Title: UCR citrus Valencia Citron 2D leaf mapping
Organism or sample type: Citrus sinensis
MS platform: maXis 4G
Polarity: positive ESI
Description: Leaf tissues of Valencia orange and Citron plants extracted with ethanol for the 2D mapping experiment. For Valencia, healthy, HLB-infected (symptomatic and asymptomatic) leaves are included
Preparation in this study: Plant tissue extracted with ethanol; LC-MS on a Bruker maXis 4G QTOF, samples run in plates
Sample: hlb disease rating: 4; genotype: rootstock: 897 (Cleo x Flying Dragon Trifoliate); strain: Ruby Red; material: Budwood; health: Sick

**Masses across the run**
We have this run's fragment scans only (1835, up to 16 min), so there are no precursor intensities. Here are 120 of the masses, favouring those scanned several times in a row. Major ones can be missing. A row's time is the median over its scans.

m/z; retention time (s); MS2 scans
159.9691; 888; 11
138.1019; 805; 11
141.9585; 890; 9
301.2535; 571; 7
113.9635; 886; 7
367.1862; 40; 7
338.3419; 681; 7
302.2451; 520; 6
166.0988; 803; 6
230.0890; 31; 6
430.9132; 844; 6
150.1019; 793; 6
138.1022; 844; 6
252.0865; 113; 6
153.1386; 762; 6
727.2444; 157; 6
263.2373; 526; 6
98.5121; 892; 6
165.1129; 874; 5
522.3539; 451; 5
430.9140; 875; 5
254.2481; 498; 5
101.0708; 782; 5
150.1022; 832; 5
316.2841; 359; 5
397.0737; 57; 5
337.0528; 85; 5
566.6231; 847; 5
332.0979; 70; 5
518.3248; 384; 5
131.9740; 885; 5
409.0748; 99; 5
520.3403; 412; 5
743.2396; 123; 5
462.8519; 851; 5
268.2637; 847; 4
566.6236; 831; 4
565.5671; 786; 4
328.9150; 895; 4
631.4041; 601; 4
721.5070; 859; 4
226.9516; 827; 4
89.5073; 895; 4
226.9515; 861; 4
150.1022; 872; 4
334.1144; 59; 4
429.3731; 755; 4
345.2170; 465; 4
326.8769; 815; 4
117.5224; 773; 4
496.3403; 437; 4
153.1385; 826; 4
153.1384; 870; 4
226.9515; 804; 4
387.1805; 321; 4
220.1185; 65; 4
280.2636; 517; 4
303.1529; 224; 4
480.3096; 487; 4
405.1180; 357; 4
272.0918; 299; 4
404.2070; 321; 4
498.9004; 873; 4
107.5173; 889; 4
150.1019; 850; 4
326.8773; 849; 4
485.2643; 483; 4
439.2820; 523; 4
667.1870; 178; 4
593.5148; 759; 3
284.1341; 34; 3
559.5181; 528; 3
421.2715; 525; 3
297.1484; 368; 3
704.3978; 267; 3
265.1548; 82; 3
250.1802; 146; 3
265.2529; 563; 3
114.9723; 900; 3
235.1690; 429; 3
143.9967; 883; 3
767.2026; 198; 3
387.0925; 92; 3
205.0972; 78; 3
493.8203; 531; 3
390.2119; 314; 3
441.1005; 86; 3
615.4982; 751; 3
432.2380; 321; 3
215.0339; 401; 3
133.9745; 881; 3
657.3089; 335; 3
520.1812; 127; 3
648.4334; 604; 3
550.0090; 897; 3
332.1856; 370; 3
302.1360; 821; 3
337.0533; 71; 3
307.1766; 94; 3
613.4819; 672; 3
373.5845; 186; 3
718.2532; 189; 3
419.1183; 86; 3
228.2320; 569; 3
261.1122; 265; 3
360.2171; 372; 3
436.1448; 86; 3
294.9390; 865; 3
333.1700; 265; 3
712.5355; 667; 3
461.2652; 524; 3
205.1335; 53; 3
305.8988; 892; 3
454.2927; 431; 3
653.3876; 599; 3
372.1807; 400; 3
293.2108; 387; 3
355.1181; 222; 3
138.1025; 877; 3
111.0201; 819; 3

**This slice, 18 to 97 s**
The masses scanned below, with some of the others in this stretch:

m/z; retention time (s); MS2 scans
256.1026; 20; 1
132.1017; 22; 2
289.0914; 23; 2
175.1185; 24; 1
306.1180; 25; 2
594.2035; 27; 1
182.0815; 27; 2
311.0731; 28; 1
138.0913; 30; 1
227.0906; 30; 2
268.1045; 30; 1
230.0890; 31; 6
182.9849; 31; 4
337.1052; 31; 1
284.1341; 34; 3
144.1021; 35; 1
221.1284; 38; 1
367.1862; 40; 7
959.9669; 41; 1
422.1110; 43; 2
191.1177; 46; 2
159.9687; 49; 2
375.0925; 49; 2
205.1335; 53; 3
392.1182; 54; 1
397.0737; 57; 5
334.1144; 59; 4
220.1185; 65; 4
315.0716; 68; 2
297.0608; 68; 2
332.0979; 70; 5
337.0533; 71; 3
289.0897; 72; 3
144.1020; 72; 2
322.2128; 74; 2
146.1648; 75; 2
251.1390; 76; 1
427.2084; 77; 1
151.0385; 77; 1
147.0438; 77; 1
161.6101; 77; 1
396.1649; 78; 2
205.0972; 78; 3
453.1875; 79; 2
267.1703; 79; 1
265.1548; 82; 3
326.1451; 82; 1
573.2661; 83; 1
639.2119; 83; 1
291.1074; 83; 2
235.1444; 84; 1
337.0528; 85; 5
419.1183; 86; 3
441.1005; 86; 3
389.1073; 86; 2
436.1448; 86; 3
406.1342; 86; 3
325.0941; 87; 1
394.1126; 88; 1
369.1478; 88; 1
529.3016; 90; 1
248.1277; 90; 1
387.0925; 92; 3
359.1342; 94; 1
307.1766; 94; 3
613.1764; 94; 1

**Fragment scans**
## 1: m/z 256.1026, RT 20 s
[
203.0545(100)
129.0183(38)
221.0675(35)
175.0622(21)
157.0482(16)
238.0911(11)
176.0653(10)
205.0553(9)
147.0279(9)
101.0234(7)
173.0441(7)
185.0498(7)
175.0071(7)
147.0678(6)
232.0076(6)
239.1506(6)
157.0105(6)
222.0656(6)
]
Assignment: Tentative composition C8H18NO8+. A better scan would help confirm this. Estimated probability 0.85.
Fragment ions: 238.0911 C8H16NO7+ (loss of H2O) | 203.0545 C8H11O6+ (loss of 2 H2O + NH3) | 173.0441 C7H9O5+ | 147.0279 C5H7O5+ | 129.0183 C5H5O4+ | 101.0234 C4H5O3+

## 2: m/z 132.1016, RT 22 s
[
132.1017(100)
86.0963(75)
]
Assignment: C6H14NO2+; most likely C6H13NO2 as [M+H]+. No structure assigned. Estimated probability 0.86. Likely class: Carboxylic acids and derivatives.
Fragment ions: 132.1017 C6H14NO2+ (precursor) | 86.0963 C5H12N+ (loss of CH2O2)

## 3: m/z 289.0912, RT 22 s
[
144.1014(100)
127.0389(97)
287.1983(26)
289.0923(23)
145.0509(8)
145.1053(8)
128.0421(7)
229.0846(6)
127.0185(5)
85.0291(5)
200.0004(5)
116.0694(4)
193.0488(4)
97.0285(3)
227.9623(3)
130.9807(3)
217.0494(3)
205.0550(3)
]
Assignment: Tentative composition C12H17O8+.

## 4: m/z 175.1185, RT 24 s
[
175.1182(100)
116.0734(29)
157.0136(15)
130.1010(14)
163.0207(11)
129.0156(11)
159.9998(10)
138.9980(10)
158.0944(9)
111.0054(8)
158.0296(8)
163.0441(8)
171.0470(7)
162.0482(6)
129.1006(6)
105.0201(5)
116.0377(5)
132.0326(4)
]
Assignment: Composition C6H15N4O2+; not identified further. A better scan would help confirm this.

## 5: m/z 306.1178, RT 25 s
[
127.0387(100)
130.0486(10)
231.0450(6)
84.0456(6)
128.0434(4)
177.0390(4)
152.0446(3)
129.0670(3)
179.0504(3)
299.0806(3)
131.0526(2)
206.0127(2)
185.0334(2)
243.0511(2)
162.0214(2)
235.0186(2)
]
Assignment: Tentative composition C12H20NO8+. Another ion of the same compound would help confirm this. Estimated probability 0.73.
Fragment ions: 127.0387 C6H7O3+

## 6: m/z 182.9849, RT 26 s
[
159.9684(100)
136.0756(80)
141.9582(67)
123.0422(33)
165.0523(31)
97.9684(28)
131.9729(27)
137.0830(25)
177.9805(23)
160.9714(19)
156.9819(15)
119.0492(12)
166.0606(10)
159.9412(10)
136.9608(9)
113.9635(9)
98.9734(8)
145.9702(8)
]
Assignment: Reads as inorganic or metal-containing ion. Estimated probability 0.80.

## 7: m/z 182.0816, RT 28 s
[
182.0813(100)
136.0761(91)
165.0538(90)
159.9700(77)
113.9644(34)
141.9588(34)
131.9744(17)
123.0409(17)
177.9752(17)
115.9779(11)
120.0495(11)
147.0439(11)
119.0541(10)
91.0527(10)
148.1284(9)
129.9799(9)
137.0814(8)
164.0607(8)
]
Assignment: [M+H]+ of C9H11NO3: Tyrosine, NC(Cc1ccc(O)cc1)C(=O)O.

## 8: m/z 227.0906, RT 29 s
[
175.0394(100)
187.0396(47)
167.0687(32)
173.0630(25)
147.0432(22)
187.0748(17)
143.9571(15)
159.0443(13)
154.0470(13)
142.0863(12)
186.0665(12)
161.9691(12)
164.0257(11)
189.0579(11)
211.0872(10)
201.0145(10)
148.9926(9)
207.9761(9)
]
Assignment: Tentative composition C11H15O5+. A better scan would help confirm this. Some main peaks are unassigned, so the spectrum may be mixed.

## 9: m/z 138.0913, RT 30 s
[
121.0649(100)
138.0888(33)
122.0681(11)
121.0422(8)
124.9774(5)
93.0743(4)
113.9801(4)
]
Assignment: Composition C8H12NO+; not identified further. A better scan would help confirm this. Estimated probability 0.97.
Fragment ions: 121.0649 C8H9O+ (loss of NH3)

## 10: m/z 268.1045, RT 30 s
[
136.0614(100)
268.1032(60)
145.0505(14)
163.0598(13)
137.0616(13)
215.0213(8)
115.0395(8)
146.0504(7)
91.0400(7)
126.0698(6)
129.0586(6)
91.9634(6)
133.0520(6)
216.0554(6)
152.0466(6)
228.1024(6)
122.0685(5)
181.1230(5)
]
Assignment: Tentatively Adenosine, Nc1ncnc2c1ncn2C1OC(CO)C(O)C1O or a related isomer (C10H13N5O4, [M+H]+). Estimated probability 0.56.
Fragment ions: 268.1032 C10H14N5O4+ (precursor) | 145.0505 C7H5N4+ | 136.0614 C5H6N5+ | 115.0395 C5H7O3+
Ranked candidates for C10H13N5O4 [M+H]+: Adenosine, Nc1ncnc2c1ncn2C1OC(CO)C(O)C1O 0.26 | 2-(hydroxymethyl)-5-(2-imino-1H-purin-9-yl)oxolane-3,4-diol, N=c1nc2c(c[nH]1)ncn2C1OC(CO)C(O)C1O 0.06 | not listed 0.68

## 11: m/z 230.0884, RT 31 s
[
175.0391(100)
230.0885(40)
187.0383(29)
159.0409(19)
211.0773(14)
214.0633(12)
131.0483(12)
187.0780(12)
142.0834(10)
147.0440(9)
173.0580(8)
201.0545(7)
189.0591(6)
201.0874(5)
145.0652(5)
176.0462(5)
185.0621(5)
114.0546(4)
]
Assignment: Tentative composition C14H13O3+. The selected precursor is its M+1 isotope peak. Estimated probability 0.65.

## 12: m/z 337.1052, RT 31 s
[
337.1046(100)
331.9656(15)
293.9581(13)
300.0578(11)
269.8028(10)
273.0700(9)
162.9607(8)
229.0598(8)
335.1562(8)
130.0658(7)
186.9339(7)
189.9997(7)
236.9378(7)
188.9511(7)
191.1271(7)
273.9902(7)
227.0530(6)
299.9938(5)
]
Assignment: Tentative composition C16H21N2O2S2+. A better scan would help confirm this.

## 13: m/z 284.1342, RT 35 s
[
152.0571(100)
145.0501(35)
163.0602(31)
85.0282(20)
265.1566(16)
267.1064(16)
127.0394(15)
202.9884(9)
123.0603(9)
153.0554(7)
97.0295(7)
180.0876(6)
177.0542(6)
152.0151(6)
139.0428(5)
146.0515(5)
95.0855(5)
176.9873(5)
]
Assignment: Tentative composition C10H22NO8+. Another ion of the same compound would help confirm this. Estimated probability 0.70.
Fragment ions: 267.1064 C10H19O8+ (loss of NH3) | 163.0602 C6H11O5+ | 153.0554 C8H9O3+ | 145.0501 C6H9O4+ | 127.0394 C6H7O3+ | 95.0855 C7H11+ | 85.0282 C4H5O2+

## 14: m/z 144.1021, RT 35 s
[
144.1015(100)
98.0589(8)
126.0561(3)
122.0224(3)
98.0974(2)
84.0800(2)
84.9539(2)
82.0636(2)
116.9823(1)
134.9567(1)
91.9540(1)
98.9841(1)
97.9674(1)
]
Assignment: Tentative composition C7H14NO2+.

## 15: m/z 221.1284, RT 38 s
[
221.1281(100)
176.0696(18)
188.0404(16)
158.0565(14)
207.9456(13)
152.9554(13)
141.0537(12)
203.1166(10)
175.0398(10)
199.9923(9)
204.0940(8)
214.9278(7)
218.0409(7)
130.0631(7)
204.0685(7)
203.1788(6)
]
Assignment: Tentative composition C12H17N2O2+.

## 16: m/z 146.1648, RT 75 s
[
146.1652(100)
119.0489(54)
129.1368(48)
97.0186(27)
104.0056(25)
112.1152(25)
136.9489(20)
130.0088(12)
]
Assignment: Tentative composition C7H20N3+.

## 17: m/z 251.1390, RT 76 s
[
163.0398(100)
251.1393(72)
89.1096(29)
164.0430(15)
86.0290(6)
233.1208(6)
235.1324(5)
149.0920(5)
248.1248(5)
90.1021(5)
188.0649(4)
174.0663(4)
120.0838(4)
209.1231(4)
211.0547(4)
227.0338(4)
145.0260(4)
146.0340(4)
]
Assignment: C13H19N2O3+; most likely C13H18N2O3 as [M+H]+. No structure assigned. Estimated probability 0.92.
Fragment ions: 251.1393 C13H19N2O3+ (precursor) | 163.0398 C9H7O3+ (loss of C4H12N2) | 149.0920 C5H13N2O3+
Ranked candidates for C13H18N2O3 [M+H]+: Caffeoyl putrescin, NCCCCNC(=O)C=Cc1ccc(O)c(O)c1 0.36 | not listed 0.64

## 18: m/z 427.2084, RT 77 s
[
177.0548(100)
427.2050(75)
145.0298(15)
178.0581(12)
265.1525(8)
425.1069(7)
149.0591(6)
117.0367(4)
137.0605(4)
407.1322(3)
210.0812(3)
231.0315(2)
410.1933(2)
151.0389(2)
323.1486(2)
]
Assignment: C20H31N2O8+; most likely C20H30N2O8 as [M+H]+. No structure assigned. Estimated probability 0.94. Likely class: Organooxygen compounds.
Fragment ions: 427.2050 C20H31N2O8+ (precursor) | 177.0548 C10H9O3+ | 149.0591 C9H9O2+ | 137.0605 C8H9O2+
Ranked candidates for C20H30N2O8 [M+H]+: COc1cc(C=CC(=O)NCCCCN)ccc1OC1OC(CO)C(O)C(O)C1O (in silico) 0.23 | not listed 0.77

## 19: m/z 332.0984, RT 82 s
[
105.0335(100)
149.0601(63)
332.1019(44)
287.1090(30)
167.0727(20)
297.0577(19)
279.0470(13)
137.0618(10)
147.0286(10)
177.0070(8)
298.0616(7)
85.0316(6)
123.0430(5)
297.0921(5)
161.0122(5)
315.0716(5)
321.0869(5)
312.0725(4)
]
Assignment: C13H18NO9+; most likely C13H14O9 as [M+NH4]+. No structure assigned. A better scan would help confirm this. Estimated probability 0.88.
Fragment ions: 315.0716 C13H15O9+ (loss of NH3) | 167.0727 C12H9N+• | 149.0601 C9H9O2+ | 147.0286 C5H7O5+ | 123.0430 C7H7O2+ | 105.0335 C7H5O+
Ranked candidates for C13H14O9 [M+NH4]+: 2-benzoyloxy-3,4,5-trihydroxyhexanedioic acid, O=C(OC(C(=O)O)C(O)C(O)C(O)C(=O)O)c1ccccc1 0.40 | O=C(OC(C(O)C(=O)O)C(O)C(O)C(=O)O)c1ccccc1 (in silico) 0.03 | not listed 0.57

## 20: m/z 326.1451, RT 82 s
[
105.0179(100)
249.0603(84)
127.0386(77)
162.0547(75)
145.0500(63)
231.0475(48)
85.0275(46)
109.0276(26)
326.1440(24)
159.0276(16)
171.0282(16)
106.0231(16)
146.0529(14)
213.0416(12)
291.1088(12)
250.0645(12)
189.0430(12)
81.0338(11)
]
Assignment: Composition C12H24NO9+; not identified further. Estimated probability 0.99.
Fragment ions: 326.1440 C12H24NO9+ (precursor) | 249.0603 C9H13O8+ | 171.0282 C7H7O5+ | 162.0547 C9H8NO2+ | 145.0500 C6H9O4+ | 127.0386 C6H7O3+ | 109.0276 C6H5O2+ | 105.0179 C3H5O4+ | 85.0275 C4H5O2+ | 81.0338 C5H5O+

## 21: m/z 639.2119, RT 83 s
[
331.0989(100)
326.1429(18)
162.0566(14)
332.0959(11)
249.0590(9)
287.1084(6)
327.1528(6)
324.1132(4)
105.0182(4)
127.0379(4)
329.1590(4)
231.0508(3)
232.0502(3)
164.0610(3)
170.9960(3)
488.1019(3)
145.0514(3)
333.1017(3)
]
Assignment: C24H40NaO18+; most likely C12H20O9 as [2M+Na]+. No structure assigned. Another ion of the same compound would help confirm this. Estimated probability 0.91.
Fragment ions: 331.0989 C12H20NaO9+ | 105.0182 C3H5O4+

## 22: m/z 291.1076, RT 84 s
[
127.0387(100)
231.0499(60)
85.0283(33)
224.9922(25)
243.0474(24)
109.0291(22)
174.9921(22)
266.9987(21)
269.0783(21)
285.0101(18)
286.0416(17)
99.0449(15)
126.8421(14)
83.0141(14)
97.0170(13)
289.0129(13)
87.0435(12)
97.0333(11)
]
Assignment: Comes out with scan 21, and together they fit one molecule, C12H20O9, as [2M+Na]+ there and [M+H-H2O]+ here. That would make the ion C12H19O8+.

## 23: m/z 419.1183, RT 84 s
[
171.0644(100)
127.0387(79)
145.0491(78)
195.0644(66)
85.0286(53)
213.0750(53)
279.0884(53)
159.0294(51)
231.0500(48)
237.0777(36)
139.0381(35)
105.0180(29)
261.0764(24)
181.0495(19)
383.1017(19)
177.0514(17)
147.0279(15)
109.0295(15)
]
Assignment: C17H23O12+; most likely C17H22O12 as [M+H]+. No structure assigned. Estimated probability 0.99. Likely class: Organooxygen compounds.
Fragment ions: 261.0764 C14H13O5+ | 231.0500 C9H11O7+ | 213.0750 C10H13O5+ | 195.0644 C10H11O4+ | 181.0495 C9H9O4+ | 171.0644 C8H11O4+ | 159.0294 C6H7O5+ | 147.0279 C5H7O5+ | 145.0491 C6H9O4+ | 139.0381 C7H7O3+ | 127.0387 C6H7O3+ | 105.0180 C3H5O4+ | 85.0286 C4H5O2+
Ranked candidates for C17H22O12 [M+H]+: COc1cc(OC2OC(COC(=O)CC(=O)O)C(O)C(O)C2O)cc(OC)c1O (in silico) 0.10 | COc1cc(OC2OC(COC(=O)CC(=O)O)C(O)C(O)C2O)cc(O)c1OC (in silico) 0.03 | not listed 0.87

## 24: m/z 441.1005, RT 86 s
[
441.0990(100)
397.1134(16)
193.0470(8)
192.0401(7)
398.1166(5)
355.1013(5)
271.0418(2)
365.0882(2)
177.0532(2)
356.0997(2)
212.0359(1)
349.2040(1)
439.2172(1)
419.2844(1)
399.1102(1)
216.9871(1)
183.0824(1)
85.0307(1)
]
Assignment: Comes out with scan 23, and the two masses fit one molecule, C17H22O12, as [M+H]+ there and [M+Na]+ here. The ion is then C17H22NaO12+.

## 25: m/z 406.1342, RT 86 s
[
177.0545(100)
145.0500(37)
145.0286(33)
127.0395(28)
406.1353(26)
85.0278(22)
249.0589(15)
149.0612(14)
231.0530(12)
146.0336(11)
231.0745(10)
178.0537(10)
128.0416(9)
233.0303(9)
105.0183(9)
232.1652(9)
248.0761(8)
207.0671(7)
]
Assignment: Tentative composition C16H24NO11+. Estimated probability 0.60.
Fragment ions: 406.1353 C16H24NO11+ (precursor) | 248.0761 C9H14NO7+ | 177.0545 C10H9O3+ | 145.0500 C6H9O4+ | 145.0286 C9H5O2+ | 127.0395 C6H7O3+ | 105.0183 C3H5O4+ | 85.0278 C4H5O2+

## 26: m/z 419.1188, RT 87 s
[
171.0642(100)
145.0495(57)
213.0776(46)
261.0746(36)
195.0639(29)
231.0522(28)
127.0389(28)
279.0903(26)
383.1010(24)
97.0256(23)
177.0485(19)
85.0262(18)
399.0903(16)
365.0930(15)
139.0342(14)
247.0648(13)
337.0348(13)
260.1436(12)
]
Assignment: Tentative composition C17H23O12+. A better scan would help confirm this.

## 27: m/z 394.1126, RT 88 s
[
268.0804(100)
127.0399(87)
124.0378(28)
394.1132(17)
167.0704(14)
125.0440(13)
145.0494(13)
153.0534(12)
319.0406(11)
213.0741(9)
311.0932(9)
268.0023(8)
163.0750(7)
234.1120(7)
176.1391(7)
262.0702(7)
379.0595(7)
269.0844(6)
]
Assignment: Low-mass fragments fit 167.0704 C9H11O3+, 145.0494 C6H9O4+. Formula: undetermined. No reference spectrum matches.

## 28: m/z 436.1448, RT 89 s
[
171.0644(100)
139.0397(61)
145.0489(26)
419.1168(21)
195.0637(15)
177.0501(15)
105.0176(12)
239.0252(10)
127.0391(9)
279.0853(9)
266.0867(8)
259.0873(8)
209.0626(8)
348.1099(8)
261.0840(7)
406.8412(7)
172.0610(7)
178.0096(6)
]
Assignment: Elutes with scan 23, and the two masses fit one molecule, C17H22O12, as [M+H]+ there and [M+NH4]+ here. That would make the ion C17H26NO12+.
Fragment ions: 419.1168 C17H23O12+ (loss of NH3) | 279.0853 C14H15O6+ | 266.0867 C9H16NO8+ | 172.0610 C7H10NO4+ | 171.0644 C8H11O4+ | 145.0489 C6H9O4+ | 139.0397 C7H7O3+ | 127.0391 C6H7O3+ | 105.0176 C3H5O4+

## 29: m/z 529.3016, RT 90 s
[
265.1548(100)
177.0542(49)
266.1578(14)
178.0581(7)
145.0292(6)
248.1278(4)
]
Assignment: Composition C28H41N4O6+; not identified further. Estimated probability 0.99. Likely class: Cinnamic acids and derivatives.
Fragment ions: 265.1548 C14H21N2O3+ | 177.0542 C10H9O3+ | 145.0292 C9H5O2+

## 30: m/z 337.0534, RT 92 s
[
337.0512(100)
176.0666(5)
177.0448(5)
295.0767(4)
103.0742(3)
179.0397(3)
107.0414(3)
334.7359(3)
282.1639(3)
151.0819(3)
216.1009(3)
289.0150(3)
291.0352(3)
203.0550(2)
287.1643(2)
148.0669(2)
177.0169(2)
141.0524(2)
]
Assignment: Tentative composition C13H14NaO9+. Another ion of the same compound would help confirm this.

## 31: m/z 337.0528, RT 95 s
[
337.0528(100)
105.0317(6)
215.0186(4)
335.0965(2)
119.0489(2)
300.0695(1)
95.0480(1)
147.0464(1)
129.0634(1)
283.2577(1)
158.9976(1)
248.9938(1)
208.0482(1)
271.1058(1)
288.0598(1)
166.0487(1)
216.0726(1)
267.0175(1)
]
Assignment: Composition C13H14NaO9+; not identified further. Another ion of the same compound would help confirm this.

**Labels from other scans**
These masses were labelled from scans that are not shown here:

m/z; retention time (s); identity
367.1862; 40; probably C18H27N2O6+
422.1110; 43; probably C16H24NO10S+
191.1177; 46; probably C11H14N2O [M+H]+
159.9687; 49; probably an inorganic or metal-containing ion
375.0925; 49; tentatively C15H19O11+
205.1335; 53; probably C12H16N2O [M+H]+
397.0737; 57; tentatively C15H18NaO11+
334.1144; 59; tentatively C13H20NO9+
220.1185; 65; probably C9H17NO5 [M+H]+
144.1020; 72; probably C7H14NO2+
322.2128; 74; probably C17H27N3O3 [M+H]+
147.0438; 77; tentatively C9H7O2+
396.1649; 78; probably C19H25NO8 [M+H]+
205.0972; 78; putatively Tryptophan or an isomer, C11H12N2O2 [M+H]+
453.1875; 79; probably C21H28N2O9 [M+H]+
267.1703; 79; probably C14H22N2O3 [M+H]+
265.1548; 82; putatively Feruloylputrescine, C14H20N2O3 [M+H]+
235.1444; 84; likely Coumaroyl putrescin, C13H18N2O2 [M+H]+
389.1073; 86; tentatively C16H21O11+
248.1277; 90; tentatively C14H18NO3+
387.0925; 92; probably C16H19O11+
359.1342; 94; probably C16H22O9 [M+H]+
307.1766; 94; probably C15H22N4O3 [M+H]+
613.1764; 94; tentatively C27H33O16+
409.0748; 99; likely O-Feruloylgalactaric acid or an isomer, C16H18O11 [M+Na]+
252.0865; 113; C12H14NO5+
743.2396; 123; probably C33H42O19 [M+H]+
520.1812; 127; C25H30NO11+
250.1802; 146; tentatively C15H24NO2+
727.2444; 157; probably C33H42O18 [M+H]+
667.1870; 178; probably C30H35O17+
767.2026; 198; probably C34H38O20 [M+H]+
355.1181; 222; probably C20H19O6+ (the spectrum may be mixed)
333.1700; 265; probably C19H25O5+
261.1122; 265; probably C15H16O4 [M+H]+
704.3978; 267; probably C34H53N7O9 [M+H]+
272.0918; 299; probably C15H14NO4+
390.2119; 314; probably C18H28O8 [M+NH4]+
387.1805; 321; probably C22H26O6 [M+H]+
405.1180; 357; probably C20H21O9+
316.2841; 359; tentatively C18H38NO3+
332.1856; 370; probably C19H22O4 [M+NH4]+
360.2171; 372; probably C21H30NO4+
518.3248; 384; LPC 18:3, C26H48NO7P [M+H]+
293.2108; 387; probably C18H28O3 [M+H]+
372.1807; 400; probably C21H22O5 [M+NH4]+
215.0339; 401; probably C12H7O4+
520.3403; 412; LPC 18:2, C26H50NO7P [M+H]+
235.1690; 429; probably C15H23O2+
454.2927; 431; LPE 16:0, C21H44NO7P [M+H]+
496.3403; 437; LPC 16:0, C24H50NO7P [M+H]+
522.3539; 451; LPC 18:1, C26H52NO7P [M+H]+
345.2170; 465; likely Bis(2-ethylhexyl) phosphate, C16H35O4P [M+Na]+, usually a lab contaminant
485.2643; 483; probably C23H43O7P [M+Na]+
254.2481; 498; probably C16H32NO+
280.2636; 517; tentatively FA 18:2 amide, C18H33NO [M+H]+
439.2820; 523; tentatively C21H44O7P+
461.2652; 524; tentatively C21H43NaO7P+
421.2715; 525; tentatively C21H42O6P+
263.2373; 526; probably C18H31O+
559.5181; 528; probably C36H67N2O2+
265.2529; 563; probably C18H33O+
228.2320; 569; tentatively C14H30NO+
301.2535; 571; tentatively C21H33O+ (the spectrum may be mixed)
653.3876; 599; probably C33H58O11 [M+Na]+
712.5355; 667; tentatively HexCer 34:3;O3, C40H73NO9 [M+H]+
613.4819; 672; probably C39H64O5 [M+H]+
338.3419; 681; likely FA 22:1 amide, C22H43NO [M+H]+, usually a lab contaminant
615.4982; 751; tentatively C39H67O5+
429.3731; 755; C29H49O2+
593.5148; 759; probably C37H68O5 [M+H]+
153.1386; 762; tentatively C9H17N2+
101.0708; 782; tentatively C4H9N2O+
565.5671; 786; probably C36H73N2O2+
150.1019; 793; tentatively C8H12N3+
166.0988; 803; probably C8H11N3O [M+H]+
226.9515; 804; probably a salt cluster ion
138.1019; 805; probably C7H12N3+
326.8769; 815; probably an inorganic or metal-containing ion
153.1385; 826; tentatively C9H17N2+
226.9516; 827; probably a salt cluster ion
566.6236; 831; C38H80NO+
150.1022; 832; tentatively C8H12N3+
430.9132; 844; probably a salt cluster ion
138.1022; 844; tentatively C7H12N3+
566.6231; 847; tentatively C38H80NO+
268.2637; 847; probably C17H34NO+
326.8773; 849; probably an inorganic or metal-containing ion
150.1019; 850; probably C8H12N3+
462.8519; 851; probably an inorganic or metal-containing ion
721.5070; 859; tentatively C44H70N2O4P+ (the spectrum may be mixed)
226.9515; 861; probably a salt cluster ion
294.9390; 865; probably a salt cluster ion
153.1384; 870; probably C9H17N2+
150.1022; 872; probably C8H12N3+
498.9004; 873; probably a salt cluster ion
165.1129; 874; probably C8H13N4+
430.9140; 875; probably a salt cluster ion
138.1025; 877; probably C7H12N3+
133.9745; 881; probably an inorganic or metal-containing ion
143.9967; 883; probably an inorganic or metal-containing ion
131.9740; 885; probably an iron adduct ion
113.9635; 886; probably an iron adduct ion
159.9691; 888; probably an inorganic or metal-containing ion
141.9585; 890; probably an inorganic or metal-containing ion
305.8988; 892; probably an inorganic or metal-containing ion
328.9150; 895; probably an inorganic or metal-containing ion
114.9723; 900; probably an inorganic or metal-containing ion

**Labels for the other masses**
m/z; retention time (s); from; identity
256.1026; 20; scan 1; tentatively C8H18NO8+
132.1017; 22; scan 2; probably C6H13NO2 [M+H]+
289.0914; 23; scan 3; tentatively C12H17O8+
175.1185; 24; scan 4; probably C6H15N4O2+
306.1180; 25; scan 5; tentatively C12H20NO8+
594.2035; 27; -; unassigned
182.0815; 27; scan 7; likely Tyrosine, C9H11NO3 [M+H]+
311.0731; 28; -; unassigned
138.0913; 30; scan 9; probably C8H12NO+
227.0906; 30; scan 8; tentatively C11H15O5+ (the spectrum may be mixed)
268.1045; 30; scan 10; tentatively Adenosine or an isomer, C10H13N5O4 [M+H]+
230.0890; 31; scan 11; perhaps an isotope peak of C14H13O3+
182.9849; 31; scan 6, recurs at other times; probably an inorganic or metal-containing ion (perhaps background, or a peak's tail)
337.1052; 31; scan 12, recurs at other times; tentatively C16H21N2O2S2+ (perhaps background, or a peak's tail)
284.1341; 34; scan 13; tentatively C10H22NO8+
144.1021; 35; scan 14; tentatively C7H14NO2+
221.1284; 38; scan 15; tentatively C12H17N2O2+
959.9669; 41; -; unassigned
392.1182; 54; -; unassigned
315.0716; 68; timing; probably [M+H]+ of the molecule that gives 332.0979 (C13H14O9)
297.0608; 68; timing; probably [M+H-H2O]+ of the molecule that gives 332.0979 (C13H14O9)
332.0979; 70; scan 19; probably C13H14O9 [M+NH4]+
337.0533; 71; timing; probably [M+Na]+ of the molecule that gives 332.0979 (C13H14O9)
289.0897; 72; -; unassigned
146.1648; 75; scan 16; tentatively C7H20N3+
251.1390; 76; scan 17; probably C13H18N2O3 [M+H]+
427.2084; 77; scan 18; probably C20H30N2O8 [M+H]+
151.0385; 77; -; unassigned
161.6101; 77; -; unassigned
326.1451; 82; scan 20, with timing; probably [M+NH4]+ of the molecule that gives 639.2119 (C12H20O9)
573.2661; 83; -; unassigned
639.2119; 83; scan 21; probably C12H20O9 [2M+Na]+
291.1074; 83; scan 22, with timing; probably [M+H-H2O]+ of the molecule that gives 639.2119 (C12H20O9)
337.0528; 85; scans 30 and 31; tentatively C13H14NaO9+
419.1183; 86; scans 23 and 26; probably C17H22O12 [M+H]+
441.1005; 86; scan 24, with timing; probably [M+Na]+ of the molecule that gives 419.1183 (C17H22O12)
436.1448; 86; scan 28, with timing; probably [M+NH4]+ of the molecule that gives 419.1183 (C17H22O12)
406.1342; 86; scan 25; tentatively C16H24NO11+
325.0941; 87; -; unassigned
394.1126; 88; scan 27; unassigned
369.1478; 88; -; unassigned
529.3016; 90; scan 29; C28H41N4O6+
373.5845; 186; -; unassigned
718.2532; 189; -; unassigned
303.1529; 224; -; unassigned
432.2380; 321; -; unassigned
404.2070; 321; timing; probably [M+NH4]+ of the molecule that gives 387.1805 (C22H26O6)
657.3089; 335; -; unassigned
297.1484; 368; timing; probably [M+H-H2O]+ of the molecule that gives 332.1856 (C19H22O4)
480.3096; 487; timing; probably [M+NH4]+ of the molecule that gives 485.2643 (C23H43O7P)
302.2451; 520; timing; probably [M+Na]+ of the molecule that gives 280.2636 (tentatively FA 18:2 amide)
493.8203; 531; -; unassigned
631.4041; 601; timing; probably [M+H]+ of the molecule that gives 653.3876 (C33H58O11)
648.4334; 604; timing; probably [M+NH4]+ of the molecule that gives 653.3876 (C33H58O11)
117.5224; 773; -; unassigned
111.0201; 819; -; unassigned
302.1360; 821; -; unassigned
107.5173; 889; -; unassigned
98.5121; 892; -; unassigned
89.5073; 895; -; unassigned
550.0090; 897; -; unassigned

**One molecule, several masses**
- At 70 s, 4 masses probably come from one molecule, C13H14O9: 332.0979 [M+NH4]+, 315.0716 [M+H]+, 337.0533 [M+Na]+ and 297.0608 [M+H-H2O]+.
- At 83 s, 3 masses probably come from one molecule, C12H20O9: 639.2119 [2M+Na]+, 326.1451 [M+NH4]+ and 291.1074 [M+H-H2O]+.
- At 86 s, 3 masses probably come from one molecule, C17H22O12: 419.1183 [M+H]+, 441.1005 [M+Na]+ and 436.1448 [M+NH4]+.
- At 321 s, 2 masses probably come from one molecule, C22H26O6: 387.1805 [M+H]+ and 404.2070 [M+NH4]+.
- At 370 s, 2 masses probably come from one molecule, C19H22O4: 332.1856 [M+NH4]+ and 297.1484 [M+H-H2O]+.
- At 483 s, 2 masses probably come from one molecule, C23H43O7P: 485.2643 [M+Na]+ and 480.3096 [M+NH4]+.
- At 517 s, 2 masses probably come from one molecule, tentatively FA 18:2 amide (C18H33NO): 280.2636 [M+H]+ and 302.2451 [M+Na]+.
- At 599 s, 3 masses probably come from one molecule, C33H58O11: 653.3876 [M+Na]+, 631.4041 [M+H]+ and 648.4334 [M+NH4]+.